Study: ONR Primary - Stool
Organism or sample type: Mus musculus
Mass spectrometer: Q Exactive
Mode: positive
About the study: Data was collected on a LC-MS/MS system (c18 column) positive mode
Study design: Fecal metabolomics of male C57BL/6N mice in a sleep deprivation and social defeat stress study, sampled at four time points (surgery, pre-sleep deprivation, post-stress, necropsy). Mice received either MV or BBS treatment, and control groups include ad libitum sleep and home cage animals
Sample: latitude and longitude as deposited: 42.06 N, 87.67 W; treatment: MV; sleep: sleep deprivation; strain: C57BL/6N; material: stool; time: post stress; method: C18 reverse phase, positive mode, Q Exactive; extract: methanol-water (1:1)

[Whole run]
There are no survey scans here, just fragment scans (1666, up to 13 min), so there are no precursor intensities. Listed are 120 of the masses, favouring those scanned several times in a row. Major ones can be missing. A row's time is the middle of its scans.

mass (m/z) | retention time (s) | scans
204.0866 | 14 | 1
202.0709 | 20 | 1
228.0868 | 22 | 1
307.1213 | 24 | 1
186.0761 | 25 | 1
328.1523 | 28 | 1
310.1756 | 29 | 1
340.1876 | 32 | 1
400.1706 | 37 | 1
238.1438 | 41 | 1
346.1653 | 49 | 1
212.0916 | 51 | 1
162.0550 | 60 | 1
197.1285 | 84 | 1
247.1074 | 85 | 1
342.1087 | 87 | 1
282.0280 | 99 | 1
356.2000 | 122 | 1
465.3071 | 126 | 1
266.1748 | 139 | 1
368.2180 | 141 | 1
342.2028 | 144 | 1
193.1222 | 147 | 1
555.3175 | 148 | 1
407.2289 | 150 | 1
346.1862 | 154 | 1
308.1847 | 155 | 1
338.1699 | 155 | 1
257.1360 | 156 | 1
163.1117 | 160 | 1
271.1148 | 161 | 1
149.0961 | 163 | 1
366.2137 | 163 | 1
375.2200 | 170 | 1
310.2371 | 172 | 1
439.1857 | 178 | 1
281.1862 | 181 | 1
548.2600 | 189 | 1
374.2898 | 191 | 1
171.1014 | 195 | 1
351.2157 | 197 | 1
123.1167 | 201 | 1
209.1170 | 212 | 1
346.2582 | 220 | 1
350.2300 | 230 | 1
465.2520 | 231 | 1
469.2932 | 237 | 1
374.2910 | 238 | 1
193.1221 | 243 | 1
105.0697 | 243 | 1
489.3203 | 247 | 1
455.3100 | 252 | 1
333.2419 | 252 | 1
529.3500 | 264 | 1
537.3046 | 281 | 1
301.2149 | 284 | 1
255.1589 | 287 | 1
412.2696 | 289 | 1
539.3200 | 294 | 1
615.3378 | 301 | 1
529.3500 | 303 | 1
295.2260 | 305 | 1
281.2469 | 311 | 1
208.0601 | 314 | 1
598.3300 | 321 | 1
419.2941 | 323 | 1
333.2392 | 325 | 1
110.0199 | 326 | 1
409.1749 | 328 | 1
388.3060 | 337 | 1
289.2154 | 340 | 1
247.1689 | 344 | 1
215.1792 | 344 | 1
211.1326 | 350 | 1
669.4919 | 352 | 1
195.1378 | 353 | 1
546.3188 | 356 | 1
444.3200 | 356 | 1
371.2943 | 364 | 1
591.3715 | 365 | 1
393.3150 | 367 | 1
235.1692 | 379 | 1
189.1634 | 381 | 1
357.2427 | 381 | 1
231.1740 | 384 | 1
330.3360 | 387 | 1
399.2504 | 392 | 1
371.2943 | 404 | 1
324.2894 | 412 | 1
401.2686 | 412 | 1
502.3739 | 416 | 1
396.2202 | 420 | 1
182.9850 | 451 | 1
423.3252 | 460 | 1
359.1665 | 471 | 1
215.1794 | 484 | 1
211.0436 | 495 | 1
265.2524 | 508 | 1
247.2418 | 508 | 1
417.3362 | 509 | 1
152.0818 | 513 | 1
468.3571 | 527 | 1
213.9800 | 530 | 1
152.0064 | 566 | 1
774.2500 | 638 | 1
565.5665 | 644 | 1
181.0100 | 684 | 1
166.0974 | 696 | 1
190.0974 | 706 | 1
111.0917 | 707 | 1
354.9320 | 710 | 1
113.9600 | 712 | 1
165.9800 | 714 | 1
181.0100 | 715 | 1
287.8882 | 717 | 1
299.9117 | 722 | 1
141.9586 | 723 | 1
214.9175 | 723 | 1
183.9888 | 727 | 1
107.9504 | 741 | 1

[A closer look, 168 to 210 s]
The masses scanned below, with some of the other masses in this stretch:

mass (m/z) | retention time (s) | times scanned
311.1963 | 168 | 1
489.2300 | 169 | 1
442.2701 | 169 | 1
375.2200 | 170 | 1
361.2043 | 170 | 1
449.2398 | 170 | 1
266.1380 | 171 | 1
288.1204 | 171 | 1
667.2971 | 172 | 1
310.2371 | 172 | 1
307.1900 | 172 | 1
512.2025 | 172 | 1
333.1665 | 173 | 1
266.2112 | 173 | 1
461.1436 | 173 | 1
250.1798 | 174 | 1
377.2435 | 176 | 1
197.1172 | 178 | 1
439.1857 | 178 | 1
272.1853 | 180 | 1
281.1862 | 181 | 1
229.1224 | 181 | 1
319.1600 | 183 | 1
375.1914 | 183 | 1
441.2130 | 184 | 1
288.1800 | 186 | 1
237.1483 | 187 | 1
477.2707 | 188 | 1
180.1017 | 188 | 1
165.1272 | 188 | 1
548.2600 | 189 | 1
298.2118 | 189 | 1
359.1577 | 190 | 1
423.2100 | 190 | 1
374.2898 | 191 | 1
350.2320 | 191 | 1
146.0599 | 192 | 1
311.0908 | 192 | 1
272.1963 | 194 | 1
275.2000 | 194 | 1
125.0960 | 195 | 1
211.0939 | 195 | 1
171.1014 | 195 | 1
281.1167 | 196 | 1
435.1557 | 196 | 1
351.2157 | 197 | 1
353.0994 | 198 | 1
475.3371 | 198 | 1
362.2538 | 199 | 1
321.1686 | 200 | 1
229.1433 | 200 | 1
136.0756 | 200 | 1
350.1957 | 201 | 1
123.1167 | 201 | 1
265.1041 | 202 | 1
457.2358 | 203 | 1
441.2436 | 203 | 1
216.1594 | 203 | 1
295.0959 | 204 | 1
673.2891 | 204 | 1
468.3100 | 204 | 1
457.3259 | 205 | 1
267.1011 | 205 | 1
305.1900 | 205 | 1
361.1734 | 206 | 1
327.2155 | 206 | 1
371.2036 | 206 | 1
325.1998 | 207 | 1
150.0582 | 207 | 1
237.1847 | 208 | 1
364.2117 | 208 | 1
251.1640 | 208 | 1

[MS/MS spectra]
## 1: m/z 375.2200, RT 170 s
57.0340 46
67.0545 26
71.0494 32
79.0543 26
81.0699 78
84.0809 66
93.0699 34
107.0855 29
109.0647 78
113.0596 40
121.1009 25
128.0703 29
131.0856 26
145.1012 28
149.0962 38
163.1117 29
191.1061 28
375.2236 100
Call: By mass alone: 163.1117 C11H15O+, 149.0962 C10H13O+, 145.1012 C11H13+, 131.0856 C10H11+, 128.0703 C6H10NO2+, 121.1009 C9H13+, 113.0596 C6H9O2+, 109.0647 C7H9O+, 107.0855 C8H11+, 93.0699 C7H9+, 84.0809 C5H10N+, 81.0699 C6H9+, 79.0543 C6H7+, 71.0494 C4H7O+, 67.0545 C5H7+, 57.0340 C3H5O+.

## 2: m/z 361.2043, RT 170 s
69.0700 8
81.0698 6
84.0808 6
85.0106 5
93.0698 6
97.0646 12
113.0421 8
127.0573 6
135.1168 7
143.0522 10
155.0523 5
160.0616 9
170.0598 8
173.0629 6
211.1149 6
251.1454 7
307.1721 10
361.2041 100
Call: Losses from the precursor: 3 H2O to 307.1721. By mass alone: 160.0616 C7H6N5+, 135.1168 C10H15+, 97.0646 C6H9O+, 93.0698 C7H9+, 84.0808 C5H10N+, 81.0698 C6H9+, 69.0700 C5H9+.

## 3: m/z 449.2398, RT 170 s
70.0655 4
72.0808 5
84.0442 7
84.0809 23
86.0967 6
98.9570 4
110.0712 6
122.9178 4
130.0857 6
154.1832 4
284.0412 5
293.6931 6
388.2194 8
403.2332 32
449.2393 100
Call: By mass alone: 110.0712 C5H8N3+, 86.0967 C5H12N+, 84.0809 C5H10N+, 84.0442 C4H6NO+, 72.0808 C4H10N+, 70.0655 C4H8N+.

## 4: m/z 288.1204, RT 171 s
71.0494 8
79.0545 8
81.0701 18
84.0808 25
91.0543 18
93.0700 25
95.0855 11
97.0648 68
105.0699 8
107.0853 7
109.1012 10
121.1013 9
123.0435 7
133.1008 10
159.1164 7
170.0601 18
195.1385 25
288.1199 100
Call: Ion formula probably C14H19NNaO4+. This scan alone may not settle the call. Estimated probability 0.73.
Fragment ions:
  71.0494 = C4H7O+
  79.0545 = C6H7+
  81.0701 = C6H9+
  84.0808 = C5H10N+
  91.0543 = C7H7+
  93.0700 = C7H9+
  95.0855 = C7H11+
  97.0648 = C6H9O+
  105.0699 = C8H9+
  107.0853 = C8H11+
  109.1012 = C8H13+
  121.1013 = C9H13+
  123.0435 = C7H7O2+
  133.1008 = C10H13+
  159.1164 = C12H15+
  170.0601 = C11H8NO+
  195.1385 = C12H19O2+ (C2NNaO2 lost)
  288.1199 = C14H19NNaO4+ precursor
Ranked candidates for C14H19NO4 [M+Na]+:
  (4-nitrophenyl) octanoate, CCCCCCCC(=O)Oc1ccc([N+](=O)[O-])cc1 (0.18)
  CNC(=O)CC(C(=O)O)c1ccc(OC(C)C)cc1 (0.04)
  other (0.78)

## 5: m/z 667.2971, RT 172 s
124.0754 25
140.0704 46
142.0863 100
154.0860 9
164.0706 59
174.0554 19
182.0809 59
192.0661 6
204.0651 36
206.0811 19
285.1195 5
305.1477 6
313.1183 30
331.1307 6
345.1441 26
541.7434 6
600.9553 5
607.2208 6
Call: By mass alone: 154.0860 C8H12NO2+, 142.0863 C7H12NO2+, 140.0704 C7H10NO2+, 124.0754 C7H10NO+.

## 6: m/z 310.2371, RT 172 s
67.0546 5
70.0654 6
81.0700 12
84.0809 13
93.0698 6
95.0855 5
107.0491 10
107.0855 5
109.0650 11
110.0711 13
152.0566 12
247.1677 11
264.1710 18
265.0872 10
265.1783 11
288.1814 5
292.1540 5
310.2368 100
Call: Ion formula probably C18H32NO3+. Estimated probability 0.79.
Fragment ions:
  67.0546 = C5H7+
  70.0654 = C4H8N+
  81.0700 = C6H9+
  84.0809 = C5H10N+
  93.0698 = C7H9+
  95.0855 = C7H11+
  107.0491 = C7H7O+
  107.0855 = C8H11+
  109.0650 = C7H9O+
  264.1710 = C16H24O3+•
  310.2368 = C18H32NO3+ precursor

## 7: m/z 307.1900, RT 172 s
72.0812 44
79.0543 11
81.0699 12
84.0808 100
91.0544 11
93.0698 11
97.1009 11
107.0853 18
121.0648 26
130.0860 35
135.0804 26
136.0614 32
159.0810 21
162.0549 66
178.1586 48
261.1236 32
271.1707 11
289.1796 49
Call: Losses from the precursor: H2O to 289.1796. By mass alone: 135.0804 C9H11O+, 130.0860 C6H12NO2+, 121.0648 C8H9O+, 107.0853 C8H11+, 97.1009 C7H13+, 93.0698 C7H9+, 91.0544 C7H7+, 84.0808 C5H10N+, 81.0699 C6H9+, 79.0543 C6H7+, 72.0812 C4H10N+.

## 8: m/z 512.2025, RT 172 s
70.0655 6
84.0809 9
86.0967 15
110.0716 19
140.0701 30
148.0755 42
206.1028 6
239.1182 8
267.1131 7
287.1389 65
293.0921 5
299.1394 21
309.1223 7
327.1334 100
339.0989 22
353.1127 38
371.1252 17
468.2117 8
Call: Ion formula probably C26H30N3O8+. Estimated probability 0.75.
Fragment ions:
  70.0655 = C4H8N+
  84.0809 = C5H10N+
  86.0967 = C5H12N+
  110.0716 = C5H8N3+
  140.0701 = C7H10NO2+
  148.0755 = C9H10NO+
  206.1028 = C8H16NO5+
  239.1182 = C15H15N2O+
  267.1131 = C16H15N2O2+
  287.1389 = C16H19N2O3+
  293.0921 = C17H13N2O3+
  299.1394 = C17H19N2O3+
  309.1223 = C18H17N2O3+
  327.1334 = C18H19N2O4+
  339.0989 = C18H15N2O5+
  353.1127 = C19H17N2O5+
  371.1252 = C19H19N2O6+
  468.2117 = C25H30N3O6+ (CO2 lost)

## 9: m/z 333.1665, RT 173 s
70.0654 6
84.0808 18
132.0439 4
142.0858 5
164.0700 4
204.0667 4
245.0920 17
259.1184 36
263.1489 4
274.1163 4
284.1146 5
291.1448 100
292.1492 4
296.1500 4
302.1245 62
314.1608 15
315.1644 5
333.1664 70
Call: Ion formula probably C15H21N6O3+. This scan alone may not settle the call. Estimated probability 0.69.
Fragment ions:
  70.0654 = C4H8N+
  84.0808 = C5H10N+
  132.0439 = C8H6NO+
  142.0858 = C7H12NO2+
  245.0920 = C13H13N2O3+ (C2H8N4 lost)
  259.1184 = C13H15N4O2+ (C2H6N2O lost)
  284.1146 = C14H14N5O2+
  291.1448 = C14H19N4O3+ (CH2N2 lost)
  302.1245 = C14H16N5O3+ (CH5N lost)
  333.1664 = C15H21N6O3+ precursor

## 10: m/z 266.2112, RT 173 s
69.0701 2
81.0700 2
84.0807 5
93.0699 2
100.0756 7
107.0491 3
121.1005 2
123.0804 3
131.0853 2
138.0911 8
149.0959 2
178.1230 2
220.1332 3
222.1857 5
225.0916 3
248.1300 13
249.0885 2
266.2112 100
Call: Ion formula probably C16H28NO2+. Estimated probability 0.65.
Fragment ions:
  69.0701 = C5H9+
  81.0700 = C6H9+
  84.0807 = C5H10N+
  93.0699 = C7H9+
  100.0756 = C5H10NO+
  107.0491 = C7H7O+
  121.1005 = C9H13+
  123.0804 = C8H11O+
  131.0853 = C10H11+
  138.0911 = C8H12NO+
  149.0959 = C10H13O+
  178.1230 = C11H16NO+ (C5H12O lost)
  222.1857 = C14H24NO+ (C2H4O lost)
  266.2112 = C16H28NO2+ precursor

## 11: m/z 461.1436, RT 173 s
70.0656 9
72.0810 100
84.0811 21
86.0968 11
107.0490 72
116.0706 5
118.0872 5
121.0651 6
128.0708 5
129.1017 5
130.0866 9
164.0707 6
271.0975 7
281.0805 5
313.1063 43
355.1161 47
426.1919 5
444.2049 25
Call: By mass alone: 130.0866 C6H12NO2+, 121.0651 C8H9O+, 116.0706 C5H10NO2+, 107.0490 C7H7O+, 86.0968 C5H12N+, 84.0811 C5H10N+, 72.0810 C4H10N+, 70.0656 C4H8N+.

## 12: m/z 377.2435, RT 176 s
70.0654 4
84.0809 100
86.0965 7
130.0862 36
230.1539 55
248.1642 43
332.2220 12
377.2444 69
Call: C21H33N2O4+ fits the precursor's mass; [M+H]+ of C21H32N2O4. Structure not assigned.
Fragment ions:
  70.0654 = C4H8N+
  84.0809 = C5H10N+
  86.0965 = C5H12N+
  130.0862 = C6H12NO2+
  230.1539 = C15H20NO+
  248.1642 = C15H22NO2+
  332.2220 = C20H30NO3+ (CH3NO lost)
  377.2444 = C21H33N2O4+ precursor

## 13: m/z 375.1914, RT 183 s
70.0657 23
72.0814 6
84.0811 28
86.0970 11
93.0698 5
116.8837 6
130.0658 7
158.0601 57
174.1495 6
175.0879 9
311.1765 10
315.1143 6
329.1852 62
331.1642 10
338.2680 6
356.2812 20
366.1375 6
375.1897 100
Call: Ion formula probably C20H27N2O5+. Estimated probability 0.84.
Fragment ions:
  70.0657 = C4H8N+
  72.0814 = C4H10N+
  84.0811 = C5H10N+
  86.0970 = C5H12N+
  93.0698 = C7H9+
  130.0658 = C9H8N+
  158.0601 = C10H8NO+
  174.1495 = C9H20NO2+
  311.1765 = C19H23N2O2+ (CH2O2 + H2O lost)
  329.1852 = C19H25N2O3+ (CH2O2 lost)
  331.1642 = C18H23N2O4+ (C2H4O lost)
  375.1897 = C20H27N2O5+ precursor

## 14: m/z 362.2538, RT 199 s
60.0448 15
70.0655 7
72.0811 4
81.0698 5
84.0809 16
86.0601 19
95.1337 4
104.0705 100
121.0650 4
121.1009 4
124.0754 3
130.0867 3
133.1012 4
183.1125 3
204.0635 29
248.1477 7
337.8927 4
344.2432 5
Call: Ion C18H36NO6+; neutral C18H35NO6, RDBE 2; structure open.
Fragment ions:
  60.0448 = C2H6NO+
  70.0655 = C4H8N+
  72.0811 = C4H10N+
  81.0698 = C6H9+
  84.0809 = C5H10N+
  86.0601 = C4H8NO+
  104.0705 = C4H10NO2+
  133.1012 = C10H13+
  344.2432 = C18H34NO5+ (H2O lost)

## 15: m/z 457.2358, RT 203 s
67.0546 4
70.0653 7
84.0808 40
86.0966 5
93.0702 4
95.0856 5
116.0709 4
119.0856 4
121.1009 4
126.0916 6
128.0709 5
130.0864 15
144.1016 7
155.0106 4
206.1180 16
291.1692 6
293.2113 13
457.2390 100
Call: Ranked ion formulas (unconfirmed): C22H37N2O6S+ 0.62. Under C22H37N2O6S+: fragment formulas: 293.2113 C18H29O3+, 291.1692 C16H23N2O3+, 206.1180 C12H16NO2+, 144.1016 C7H14NO2+, 130.0864 C6H12NO2+, 128.0709 C6H10NO2+, 126.0916 C7H12NO+, 121.1009 C9H13+, 119.0856 C9H11+, 116.0709 C5H10NO2+, 95.0856 C7H11+, 93.0702 C7H9+, 86.0966 C5H12N+, 84.0808 C5H10N+, 70.0653 C4H8N+, 67.0546 C5H7+.

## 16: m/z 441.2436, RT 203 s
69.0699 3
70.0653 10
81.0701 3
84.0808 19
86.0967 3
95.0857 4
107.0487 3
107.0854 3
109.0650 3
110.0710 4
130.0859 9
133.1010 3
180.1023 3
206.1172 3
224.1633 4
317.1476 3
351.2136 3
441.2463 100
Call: By mass alone: 133.1010 C10H13+, 110.0710 C5H8N3+, 109.0650 C7H9O+, 107.0854 C8H11+, 95.0857 C7H11+, 86.0967 C5H12N+, 84.0808 C5H10N+, 81.0701 C6H9+, 70.0653 C4H8N+, 69.0699 C5H9+.

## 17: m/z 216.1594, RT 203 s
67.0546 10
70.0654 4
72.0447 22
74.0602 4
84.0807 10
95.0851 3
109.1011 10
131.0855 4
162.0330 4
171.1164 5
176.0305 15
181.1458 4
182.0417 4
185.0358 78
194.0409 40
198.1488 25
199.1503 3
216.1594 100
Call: Ion formula probably C11H22NO3+.

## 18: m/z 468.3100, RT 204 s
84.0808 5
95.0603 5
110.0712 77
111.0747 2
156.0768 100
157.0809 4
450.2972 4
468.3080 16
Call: By mass alone: 156.0768 C6H10N3O2+, 110.0712 C5H8N3+, 84.0808 C5H10N+.

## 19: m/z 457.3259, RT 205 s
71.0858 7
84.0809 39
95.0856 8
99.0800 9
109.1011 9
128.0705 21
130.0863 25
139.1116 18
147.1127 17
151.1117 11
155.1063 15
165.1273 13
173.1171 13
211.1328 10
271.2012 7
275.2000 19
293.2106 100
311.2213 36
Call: Ranked ion formulas (unconfirmed): C24H45N2O6+ 0.84. The first would be C24H44N2O6 as [M+H]+. Under C24H45N2O6+: assigned ions: 311.2213 C18H31O4+, 293.2106 C18H29O3+, 271.2012 C14H27N2O3+, 211.1328 C12H19O3+, 173.1171 C9H17O3+, 165.1273 C11H17O+, 155.1063 C9H15O2+, 151.1117 C10H15O+, 147.1127 C6H15N2O2+, 139.1116 C9H15O+, 130.0863 C6H12NO2+, 128.0705 C6H10NO2+, 109.1011 C8H13+, 99.0800 C6H11O+, 95.0856 C7H11+, 84.0809 C5H10N+, 71.0858 C5H11+.

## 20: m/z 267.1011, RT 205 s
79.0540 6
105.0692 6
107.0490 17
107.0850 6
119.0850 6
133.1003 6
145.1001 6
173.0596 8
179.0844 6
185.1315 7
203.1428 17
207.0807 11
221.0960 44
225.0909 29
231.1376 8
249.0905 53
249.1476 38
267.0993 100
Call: Losses from the precursor: H2O to 249.0905, C2H2O to 225.0909, CH2O2 to 221.0960, C2H4O2 to 207.0807. By mass alone: 119.0850 C9H11+, 107.0490 C7H7O+, 105.0692 C8H9+, 79.0540 C6H7+.

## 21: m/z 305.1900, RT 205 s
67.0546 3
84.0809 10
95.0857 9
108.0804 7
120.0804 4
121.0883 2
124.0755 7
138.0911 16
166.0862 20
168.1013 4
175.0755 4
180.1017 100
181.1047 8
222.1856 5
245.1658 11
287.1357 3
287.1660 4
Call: By mass alone: 95.0857 C7H11+, 84.0809 C5H10N+.

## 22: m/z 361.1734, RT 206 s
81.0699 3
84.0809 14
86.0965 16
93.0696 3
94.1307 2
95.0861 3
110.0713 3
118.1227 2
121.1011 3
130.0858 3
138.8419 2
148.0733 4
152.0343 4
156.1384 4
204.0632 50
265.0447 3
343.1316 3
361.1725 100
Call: By mass alone: 156.1384 C9H18NO+, 121.1011 C9H13+, 110.0713 C5H8N3+, 95.0861 C7H11+, 93.0696 C7H9+, 86.0965 C5H12N+, 84.0809 C5H10N+, 81.0699 C6H9+. Ranked ion formulas (unconfirmed): C17H26N2NaO5+ 0.16.

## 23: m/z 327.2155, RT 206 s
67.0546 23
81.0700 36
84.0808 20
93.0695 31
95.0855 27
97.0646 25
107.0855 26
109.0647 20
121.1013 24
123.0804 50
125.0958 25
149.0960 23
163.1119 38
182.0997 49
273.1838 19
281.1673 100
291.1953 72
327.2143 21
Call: Losses from the precursor: 2 H2O to 291.1953, 3 H2O to 273.1838. By mass alone: 163.1119 C11H15O+, 149.0960 C10H13O+, 123.0804 C8H11O+, 121.1013 C9H13+, 109.0647 C7H9O+, 107.0855 C8H11+, 97.0646 C6H9O+, 95.0855 C7H11+, 93.0695 C7H9+, 84.0808 C5H10N+, 81.0700 C6H9+, 67.0546 C5H7+.

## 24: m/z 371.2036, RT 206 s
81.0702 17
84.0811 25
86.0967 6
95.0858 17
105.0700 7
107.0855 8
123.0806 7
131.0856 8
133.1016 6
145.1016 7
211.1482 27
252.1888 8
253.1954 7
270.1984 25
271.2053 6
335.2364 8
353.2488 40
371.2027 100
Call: By mass alone: 145.1016 C11H13+, 133.1016 C10H13+, 131.0856 C10H11+, 123.0806 C8H11O+, 107.0855 C8H11+, 105.0700 C8H9+, 95.0858 C7H11+, 86.0967 C5H12N+, 84.0811 C5H10N+, 81.0702 C6H9+.

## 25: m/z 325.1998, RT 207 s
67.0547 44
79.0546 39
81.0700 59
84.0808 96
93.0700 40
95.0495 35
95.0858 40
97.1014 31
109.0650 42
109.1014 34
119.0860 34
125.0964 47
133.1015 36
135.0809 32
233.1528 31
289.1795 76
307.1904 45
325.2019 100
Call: Losses from the precursor: H2O to 307.1904, 2 H2O to 289.1795. By mass alone: 135.0809 C9H11O+, 133.1015 C10H13+, 125.0964 C8H13O+, 119.0860 C9H11+, 109.1014 C8H13+, 109.0650 C7H9O+, 97.1014 C7H13+, 95.0858 C7H11+, 95.0495 C6H7O+, 93.0700 C7H9+, 84.0808 C5H10N+, 81.0700 C6H9+, 79.0546 C6H7+, 67.0547 C5H7+.

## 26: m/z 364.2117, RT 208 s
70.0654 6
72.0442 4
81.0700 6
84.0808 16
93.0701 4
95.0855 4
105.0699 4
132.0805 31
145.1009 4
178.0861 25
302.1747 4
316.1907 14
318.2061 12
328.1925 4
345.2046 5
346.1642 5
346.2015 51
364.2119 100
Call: C20H30NO5+; most likely C20H29NO5 as [M+H]+. No structure assigned. Estimated probability 0.76.
Fragment ions:
  70.0654 = C4H8N+
  72.0442 = C3H6NO+
  81.0700 = C6H9+
  84.0808 = C5H10N+
  93.0701 = C7H9+
  95.0855 = C7H11+
  105.0699 = C8H9+
  132.0805 = C9H10N+
  145.1009 = C11H13+
  178.0861 = C10H12NO2+
  302.1747 = C18H24NO3+ (C2H6O2 lost)
  316.1907 = C19H26NO3+ (CH4O2 lost)
  318.2061 = C19H28NO3+ (CH2O2 lost)
  346.2015 = C20H28NO4+ (H2O lost)
  364.2119 = C20H30NO5+ precursor

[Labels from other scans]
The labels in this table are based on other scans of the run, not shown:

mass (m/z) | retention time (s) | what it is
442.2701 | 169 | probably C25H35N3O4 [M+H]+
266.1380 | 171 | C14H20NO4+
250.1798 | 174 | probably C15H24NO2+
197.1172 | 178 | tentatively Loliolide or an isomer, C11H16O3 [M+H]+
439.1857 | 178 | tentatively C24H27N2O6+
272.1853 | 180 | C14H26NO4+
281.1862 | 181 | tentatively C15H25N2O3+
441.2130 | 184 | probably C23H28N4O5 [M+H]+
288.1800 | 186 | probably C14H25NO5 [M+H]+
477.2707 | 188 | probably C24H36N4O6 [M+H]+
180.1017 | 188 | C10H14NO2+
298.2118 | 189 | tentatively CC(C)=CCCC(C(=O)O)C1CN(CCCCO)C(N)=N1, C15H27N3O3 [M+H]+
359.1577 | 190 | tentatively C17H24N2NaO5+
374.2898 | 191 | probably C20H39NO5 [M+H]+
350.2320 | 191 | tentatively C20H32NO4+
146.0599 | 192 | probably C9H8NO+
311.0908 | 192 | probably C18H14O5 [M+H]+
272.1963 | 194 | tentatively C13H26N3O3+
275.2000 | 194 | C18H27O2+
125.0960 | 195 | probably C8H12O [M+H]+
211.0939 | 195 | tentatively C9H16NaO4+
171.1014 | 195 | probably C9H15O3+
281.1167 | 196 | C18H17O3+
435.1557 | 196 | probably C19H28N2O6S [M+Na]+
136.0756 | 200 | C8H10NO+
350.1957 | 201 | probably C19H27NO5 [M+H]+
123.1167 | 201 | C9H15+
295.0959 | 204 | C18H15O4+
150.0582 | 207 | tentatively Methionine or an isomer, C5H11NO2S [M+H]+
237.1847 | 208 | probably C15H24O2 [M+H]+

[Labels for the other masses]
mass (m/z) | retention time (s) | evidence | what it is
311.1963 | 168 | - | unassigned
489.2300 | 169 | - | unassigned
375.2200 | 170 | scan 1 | unassigned
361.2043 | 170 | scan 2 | unassigned
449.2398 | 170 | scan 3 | unassigned
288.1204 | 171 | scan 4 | tentatively C14H19NNaO4+
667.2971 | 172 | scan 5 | unassigned
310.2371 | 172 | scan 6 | tentatively C18H32NO3+
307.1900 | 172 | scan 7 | unassigned
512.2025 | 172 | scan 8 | tentatively C26H30N3O8+
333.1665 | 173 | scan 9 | tentatively C15H21N6O3+
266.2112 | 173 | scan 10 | tentatively C16H28NO2+
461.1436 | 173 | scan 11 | unassigned
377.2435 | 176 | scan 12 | probably C21H32N2O4 [M+H]+
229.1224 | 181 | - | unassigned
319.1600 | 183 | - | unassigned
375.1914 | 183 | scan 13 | tentatively C20H27N2O5+
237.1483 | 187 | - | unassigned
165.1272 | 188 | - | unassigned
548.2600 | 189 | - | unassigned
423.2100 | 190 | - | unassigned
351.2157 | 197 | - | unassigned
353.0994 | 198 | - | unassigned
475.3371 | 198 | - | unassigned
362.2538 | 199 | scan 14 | C18H36NO6+
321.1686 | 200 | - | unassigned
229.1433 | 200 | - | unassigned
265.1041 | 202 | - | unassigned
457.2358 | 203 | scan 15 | unassigned
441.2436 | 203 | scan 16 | unassigned
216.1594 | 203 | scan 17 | tentatively C11H22NO3+
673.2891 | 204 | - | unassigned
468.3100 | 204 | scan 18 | unassigned
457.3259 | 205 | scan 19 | unassigned
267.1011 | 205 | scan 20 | unassigned
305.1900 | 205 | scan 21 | unassigned
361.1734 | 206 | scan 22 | unassigned
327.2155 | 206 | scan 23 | unassigned
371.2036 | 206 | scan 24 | unassigned
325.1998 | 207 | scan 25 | unassigned
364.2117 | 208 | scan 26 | probably C20H29NO5 [M+H]+
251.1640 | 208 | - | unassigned